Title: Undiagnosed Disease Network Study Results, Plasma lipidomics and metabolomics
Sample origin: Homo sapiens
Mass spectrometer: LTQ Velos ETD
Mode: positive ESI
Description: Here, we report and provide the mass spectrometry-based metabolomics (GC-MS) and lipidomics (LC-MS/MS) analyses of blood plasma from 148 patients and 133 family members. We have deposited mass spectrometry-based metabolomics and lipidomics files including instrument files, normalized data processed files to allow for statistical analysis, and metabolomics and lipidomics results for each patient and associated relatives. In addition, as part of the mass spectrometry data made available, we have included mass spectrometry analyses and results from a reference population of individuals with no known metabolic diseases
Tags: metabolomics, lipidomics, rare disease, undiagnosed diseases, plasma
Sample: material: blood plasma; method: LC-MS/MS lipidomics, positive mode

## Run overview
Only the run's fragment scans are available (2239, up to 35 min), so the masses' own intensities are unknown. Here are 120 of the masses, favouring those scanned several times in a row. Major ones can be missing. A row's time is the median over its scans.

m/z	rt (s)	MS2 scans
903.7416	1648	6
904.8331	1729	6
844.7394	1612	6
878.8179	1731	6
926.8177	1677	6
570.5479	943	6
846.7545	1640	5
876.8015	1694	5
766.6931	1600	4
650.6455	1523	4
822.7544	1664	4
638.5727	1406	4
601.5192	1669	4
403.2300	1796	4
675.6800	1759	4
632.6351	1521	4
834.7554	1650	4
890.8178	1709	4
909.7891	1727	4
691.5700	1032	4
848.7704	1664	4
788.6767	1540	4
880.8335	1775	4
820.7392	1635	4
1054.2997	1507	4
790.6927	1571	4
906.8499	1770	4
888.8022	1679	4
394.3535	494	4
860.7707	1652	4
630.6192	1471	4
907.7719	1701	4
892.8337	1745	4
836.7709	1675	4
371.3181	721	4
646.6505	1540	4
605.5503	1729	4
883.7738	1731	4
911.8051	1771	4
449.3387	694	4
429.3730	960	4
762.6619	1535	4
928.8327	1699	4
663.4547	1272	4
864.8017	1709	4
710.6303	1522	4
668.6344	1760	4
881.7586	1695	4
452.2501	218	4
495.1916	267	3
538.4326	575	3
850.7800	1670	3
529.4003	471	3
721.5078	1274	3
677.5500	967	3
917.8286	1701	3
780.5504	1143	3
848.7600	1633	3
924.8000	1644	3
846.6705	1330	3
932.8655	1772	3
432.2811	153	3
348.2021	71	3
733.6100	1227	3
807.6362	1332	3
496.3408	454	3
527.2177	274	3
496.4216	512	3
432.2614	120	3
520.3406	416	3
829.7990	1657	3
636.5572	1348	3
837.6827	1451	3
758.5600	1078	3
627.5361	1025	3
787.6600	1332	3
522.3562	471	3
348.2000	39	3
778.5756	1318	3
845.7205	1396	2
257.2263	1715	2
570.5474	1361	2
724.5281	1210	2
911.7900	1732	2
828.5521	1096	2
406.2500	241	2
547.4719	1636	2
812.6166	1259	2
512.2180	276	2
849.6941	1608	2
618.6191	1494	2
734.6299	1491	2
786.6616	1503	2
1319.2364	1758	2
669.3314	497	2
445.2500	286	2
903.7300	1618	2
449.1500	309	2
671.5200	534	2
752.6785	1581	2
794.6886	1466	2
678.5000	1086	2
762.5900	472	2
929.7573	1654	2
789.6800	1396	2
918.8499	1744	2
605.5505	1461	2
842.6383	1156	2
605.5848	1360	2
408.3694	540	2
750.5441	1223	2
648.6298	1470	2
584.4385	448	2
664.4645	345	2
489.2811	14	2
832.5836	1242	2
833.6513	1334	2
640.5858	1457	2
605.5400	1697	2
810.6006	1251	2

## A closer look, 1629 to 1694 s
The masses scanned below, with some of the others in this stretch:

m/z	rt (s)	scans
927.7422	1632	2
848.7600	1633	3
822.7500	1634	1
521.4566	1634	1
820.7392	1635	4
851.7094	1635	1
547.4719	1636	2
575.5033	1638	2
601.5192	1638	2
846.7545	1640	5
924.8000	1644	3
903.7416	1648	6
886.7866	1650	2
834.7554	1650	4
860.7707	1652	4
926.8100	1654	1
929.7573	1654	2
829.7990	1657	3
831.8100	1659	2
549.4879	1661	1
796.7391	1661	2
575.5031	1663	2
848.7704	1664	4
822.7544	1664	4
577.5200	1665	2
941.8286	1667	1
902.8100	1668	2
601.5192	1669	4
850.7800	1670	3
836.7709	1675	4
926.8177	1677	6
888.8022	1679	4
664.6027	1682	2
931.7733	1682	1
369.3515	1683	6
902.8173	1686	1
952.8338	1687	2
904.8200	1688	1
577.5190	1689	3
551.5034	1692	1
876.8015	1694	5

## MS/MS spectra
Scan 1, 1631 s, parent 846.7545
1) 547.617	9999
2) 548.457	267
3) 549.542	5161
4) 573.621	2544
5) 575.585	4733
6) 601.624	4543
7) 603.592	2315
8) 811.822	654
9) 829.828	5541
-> Ion formula C53H100NO6+; adduct and structure open. A better scan would help confirm this.

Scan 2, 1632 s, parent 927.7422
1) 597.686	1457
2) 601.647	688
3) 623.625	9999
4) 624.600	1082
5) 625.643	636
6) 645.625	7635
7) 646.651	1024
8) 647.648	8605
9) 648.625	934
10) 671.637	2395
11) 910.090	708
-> Ion formula C59H100NaO6+; adduct and structure open. A better scan would help confirm this.

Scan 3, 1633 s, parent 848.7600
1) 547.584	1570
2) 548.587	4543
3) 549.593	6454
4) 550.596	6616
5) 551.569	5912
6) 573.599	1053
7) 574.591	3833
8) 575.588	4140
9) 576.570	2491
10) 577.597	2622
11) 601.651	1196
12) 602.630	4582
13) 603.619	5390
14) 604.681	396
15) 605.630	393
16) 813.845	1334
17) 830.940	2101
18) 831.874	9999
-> Tentative composition C53H100NO6+. What was isolated is the M+2 isotope of that ion.

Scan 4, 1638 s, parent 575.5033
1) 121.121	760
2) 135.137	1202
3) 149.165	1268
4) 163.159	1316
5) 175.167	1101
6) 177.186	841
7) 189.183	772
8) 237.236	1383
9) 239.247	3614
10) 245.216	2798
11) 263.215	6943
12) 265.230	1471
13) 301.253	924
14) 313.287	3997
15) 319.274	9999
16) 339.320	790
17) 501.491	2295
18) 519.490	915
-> Tentative composition C37H67O4+. A better scan would help confirm this.

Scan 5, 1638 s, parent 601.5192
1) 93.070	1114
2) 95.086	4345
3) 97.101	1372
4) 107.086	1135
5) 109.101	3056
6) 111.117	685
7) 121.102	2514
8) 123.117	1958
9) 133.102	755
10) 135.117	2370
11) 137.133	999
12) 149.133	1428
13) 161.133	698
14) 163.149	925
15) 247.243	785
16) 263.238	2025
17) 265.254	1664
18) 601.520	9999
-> Tentative composition C39H69O4+. Confidence 0.85.
Peak assignments: 93.070 = C7H9+; 95.086 = C7H11+; 97.101 = C7H13+; 107.086 = C8H11+; 109.101 = C8H13+; 111.117 = C8H15+; 121.102 = C9H13+; 123.117 = C9H15+; 133.102 = C10H13+; 135.117 = C10H15+; 137.133 = C10H17+; 149.133 = C11H17+; 161.133 = C12H17+; 163.149 = C12H19+; 247.243 = C18H31+; 263.238 = C18H31O+; 265.254 = C18H33O+; 601.520 = precursor

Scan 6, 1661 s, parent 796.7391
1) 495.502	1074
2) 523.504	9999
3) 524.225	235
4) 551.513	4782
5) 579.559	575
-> Tentative composition C49H98NO6+.

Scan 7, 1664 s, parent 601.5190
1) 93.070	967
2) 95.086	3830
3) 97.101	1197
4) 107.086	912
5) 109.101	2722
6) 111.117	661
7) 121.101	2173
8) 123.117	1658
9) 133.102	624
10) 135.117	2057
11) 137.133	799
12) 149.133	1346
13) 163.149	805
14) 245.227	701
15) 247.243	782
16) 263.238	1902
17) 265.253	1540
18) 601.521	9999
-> Tentative composition C39H69O4+. Confidence 0.85.
Peak assignments: 93.070 = C7H9+; 95.086 = C7H11+; 97.101 = C7H13+; 107.086 = C8H11+; 109.101 = C8H13+; 111.117 = C8H15+; 121.101 = C9H13+; 123.117 = C9H15+; 133.102 = C10H13+; 135.117 = C10H15+; 137.133 = C10H17+; 149.133 = C11H17+; 163.149 = C12H19+; 245.227 = C18H29+; 247.243 = C18H31+; 263.238 = C18H31O+; 265.253 = C18H33O+; 601.521 = precursor

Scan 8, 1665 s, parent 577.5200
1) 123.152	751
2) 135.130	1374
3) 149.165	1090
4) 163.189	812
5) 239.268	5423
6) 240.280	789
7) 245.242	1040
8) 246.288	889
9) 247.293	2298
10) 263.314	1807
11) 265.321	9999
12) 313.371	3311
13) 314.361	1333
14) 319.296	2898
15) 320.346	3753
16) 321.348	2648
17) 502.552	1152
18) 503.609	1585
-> Ion formula C37H69O4+; adduct and structure open. A better scan would help confirm this.

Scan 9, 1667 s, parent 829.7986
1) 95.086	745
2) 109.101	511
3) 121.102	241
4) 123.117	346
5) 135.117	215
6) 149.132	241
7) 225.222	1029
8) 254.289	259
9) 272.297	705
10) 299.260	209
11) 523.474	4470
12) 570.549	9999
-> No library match. No confident formula. By mass alone: 109.101 C8H13+, 95.086 C7H11+.

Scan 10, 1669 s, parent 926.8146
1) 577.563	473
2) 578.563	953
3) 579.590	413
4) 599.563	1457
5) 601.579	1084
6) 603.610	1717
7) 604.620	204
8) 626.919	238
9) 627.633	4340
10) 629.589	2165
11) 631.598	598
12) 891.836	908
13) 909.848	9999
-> Ion formula C59H108NO6+; adduct and structure open. A better scan would help confirm this. Confidence 0.96.
Peak assignments: 599.563 = C37H75O5+; 601.579 = C37H77O5+; 603.610 = C41H79O2+; 629.589 = C42H77O3+

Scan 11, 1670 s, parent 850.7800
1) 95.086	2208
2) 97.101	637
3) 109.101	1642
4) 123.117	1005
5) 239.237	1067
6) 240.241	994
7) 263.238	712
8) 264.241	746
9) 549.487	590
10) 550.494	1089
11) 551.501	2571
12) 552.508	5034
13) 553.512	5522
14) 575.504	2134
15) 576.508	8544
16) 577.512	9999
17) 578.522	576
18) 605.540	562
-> Tentative composition C53H102NO6+. What was isolated is the M+2 isotope of that ion.

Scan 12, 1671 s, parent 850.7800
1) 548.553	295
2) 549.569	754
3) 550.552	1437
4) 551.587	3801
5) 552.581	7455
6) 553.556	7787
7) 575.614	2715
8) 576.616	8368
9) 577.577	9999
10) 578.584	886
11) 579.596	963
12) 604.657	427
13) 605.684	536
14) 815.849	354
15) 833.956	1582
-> Tentative composition C53H102NO6+. What was isolated is the M+2 isotope of that ion.

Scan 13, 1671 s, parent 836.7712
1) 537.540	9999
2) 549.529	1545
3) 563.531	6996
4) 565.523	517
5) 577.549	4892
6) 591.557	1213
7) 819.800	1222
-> Tentative composition C52H102NO6+.

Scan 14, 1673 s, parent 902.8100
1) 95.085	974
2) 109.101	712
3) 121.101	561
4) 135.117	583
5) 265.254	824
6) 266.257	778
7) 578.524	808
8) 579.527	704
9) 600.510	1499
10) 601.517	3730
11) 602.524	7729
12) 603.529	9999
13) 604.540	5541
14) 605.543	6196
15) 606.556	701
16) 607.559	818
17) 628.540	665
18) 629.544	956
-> Ion formula C57H106NO6+; adduct and structure open. What was isolated is the M+2 isotope of that ion.

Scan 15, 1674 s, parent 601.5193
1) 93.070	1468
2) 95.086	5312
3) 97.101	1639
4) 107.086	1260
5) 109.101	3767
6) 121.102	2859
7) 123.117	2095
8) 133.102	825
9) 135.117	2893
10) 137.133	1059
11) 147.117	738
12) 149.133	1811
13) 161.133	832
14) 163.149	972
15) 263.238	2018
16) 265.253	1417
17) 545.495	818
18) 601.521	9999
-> Tentative composition C39H69O4+. Confidence 0.85.
Peak assignments: 93.070 = C7H9+; 95.086 = C7H11+; 97.101 = C7H13+; 107.086 = C8H11+; 109.101 = C8H13+; 121.102 = C9H13+; 123.117 = C9H15+; 133.102 = C10H13+; 135.117 = C10H15+; 137.133 = C10H17+; 147.117 = C11H15+; 149.133 = C11H17+; 161.133 = C12H17+; 163.149 = C12H19+; 263.238 = C18H31O+; 265.253 = C18H33O+; 545.495 = C36H65O3+ loss of C3H4O; 601.521 = precursor

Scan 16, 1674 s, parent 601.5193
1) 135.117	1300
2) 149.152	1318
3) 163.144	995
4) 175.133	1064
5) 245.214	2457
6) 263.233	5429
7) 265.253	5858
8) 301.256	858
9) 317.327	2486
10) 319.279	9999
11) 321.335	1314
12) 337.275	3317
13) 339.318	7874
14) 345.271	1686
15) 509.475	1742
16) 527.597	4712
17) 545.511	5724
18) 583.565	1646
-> Tentative composition C39H69O4+.

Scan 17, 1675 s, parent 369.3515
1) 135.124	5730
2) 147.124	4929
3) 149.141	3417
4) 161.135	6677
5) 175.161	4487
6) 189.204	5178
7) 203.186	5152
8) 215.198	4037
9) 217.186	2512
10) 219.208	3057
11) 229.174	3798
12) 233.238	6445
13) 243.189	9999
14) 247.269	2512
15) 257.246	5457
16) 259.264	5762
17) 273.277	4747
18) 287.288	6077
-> Tentative composition C27H45+. A better scan would help confirm this. Some main peaks are unassigned, so the spectrum may be mixed.

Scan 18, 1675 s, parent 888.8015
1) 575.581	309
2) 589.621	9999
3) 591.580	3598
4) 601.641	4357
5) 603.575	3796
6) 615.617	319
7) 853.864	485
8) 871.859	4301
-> Tentative composition C56H106NO6+. A better scan would help confirm this.

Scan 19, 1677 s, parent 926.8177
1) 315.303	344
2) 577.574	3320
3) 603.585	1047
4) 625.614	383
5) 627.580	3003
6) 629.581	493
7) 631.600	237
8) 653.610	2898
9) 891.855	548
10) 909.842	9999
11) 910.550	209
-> Tentative composition C59H108NO6+. Confidence 0.55.
Peak assignments: 577.574 = C42H73+; 603.585 = C44H75+; 653.610 = C41H81O5+

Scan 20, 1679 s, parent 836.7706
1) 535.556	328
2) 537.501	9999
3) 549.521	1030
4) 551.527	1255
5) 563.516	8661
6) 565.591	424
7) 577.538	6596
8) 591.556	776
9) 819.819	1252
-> Tentative composition C52H102NO6+. A better scan would help confirm this.

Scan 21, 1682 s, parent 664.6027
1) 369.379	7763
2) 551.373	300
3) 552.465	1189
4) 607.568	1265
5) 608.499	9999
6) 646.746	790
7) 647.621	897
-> Tentative composition C45H78NO2+. A better scan would help confirm this. Some main peaks are unassigned, so the spectrum may be mixed.

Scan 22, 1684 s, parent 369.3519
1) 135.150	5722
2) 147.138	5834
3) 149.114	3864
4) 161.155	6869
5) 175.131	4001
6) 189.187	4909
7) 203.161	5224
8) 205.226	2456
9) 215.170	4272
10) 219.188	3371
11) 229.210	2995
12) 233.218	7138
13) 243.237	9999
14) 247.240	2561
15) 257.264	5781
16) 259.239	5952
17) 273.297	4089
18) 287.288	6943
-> Tentative composition C27H45+. A better scan would help confirm this. Some main peaks are unassigned, so the spectrum may be mixed.

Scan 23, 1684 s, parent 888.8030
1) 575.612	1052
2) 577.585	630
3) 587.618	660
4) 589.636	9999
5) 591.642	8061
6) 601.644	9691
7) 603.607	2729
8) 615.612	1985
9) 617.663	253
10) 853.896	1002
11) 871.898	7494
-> Tentative composition C56H106NO6+. A better scan would help confirm this.

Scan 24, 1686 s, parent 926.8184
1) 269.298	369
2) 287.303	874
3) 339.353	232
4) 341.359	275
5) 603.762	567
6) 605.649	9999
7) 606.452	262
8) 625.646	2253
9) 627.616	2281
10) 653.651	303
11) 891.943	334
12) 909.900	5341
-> Tentative composition C59H108NO6+. Confidence 0.85.

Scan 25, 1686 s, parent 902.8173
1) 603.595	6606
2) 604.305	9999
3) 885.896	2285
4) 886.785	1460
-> Ion formula C57H108NO6+; adduct and structure open. Some main peaks are unassigned, so the spectrum may be mixed.

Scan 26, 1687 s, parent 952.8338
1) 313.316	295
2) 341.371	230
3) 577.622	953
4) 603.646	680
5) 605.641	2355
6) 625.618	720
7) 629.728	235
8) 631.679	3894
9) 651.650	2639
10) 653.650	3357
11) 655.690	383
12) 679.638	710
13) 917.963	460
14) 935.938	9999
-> Tentative composition C61H110NO6+.

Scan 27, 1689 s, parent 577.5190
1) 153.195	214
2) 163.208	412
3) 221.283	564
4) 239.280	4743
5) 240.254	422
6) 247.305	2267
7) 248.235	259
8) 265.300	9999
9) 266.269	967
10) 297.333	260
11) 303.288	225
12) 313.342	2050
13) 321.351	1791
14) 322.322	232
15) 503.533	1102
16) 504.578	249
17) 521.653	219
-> Ion formula C37H69O4+; adduct and structure open. A better scan would help confirm this.

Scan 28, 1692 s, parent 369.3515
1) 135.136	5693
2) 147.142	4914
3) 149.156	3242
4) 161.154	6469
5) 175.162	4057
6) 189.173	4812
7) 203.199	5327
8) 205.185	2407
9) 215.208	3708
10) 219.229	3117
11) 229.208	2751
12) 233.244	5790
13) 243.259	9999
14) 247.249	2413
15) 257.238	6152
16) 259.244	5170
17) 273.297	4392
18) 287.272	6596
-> Tentative composition C27H45+. A better scan would help confirm this. Some main peaks are unassigned, so the spectrum may be mixed.

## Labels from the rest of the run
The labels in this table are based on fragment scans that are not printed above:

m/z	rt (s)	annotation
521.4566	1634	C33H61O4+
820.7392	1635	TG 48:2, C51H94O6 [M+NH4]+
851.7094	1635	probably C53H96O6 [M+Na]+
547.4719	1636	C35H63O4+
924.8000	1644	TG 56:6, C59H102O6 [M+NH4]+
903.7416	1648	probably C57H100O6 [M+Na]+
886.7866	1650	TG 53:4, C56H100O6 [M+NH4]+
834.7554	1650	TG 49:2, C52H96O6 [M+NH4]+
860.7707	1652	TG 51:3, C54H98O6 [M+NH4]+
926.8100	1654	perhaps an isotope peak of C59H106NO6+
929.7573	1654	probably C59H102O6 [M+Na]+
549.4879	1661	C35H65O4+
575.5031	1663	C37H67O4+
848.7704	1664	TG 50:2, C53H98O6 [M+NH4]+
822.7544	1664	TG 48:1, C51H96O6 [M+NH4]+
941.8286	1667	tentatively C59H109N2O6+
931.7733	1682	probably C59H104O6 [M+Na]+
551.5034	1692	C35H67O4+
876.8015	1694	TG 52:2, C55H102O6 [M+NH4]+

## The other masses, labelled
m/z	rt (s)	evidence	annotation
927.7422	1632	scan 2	probably C59H100NaO6+
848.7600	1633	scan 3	perhaps an isotope peak of C53H100NO6+
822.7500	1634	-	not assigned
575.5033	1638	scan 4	tentatively C37H67O4+
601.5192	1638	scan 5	tentatively C39H69O4+
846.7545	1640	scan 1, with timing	probably [M+NH4]+ of the molecule that gives 851.7094 (C53H96O6)
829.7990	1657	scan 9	not assigned
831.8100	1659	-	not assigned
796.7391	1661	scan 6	tentatively C49H98NO6+
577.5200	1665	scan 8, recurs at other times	probably C37H69O4+ (perhaps background, or a peak's tail)
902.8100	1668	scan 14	perhaps an isotope peak of C57H106NO6+
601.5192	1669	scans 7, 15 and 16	tentatively C39H69O4+
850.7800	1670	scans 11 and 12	perhaps an isotope peak of C53H102NO6+
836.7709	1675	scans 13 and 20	tentatively C52H102NO6+
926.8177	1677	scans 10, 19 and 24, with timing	probably [M+NH4]+ of the molecule that gives 931.7733 (C59H104O6)
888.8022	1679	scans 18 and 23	tentatively C56H106NO6+
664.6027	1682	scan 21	tentatively C45H78NO2+ (the spectrum may be mixed)
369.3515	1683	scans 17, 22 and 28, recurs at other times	tentatively C27H45+ (the spectrum may be mixed) (perhaps background, or a peak's tail)
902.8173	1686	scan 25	probably C57H108NO6+ (the spectrum may be mixed)
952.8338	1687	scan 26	tentatively C61H110NO6+
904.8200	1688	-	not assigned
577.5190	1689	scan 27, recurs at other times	probably C37H69O4+ (perhaps background, or a peak's tail)

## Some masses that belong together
- At 1635 s, 2 masses probably come from one molecule, C53H96O6: 851.7094 [M+Na]+ and 846.7545 [M+NH4]+.
- At 1682 s, 2 masses probably come from one molecule, C59H104O6: 931.7733 [M+Na]+ and 926.8177 [M+NH4]+.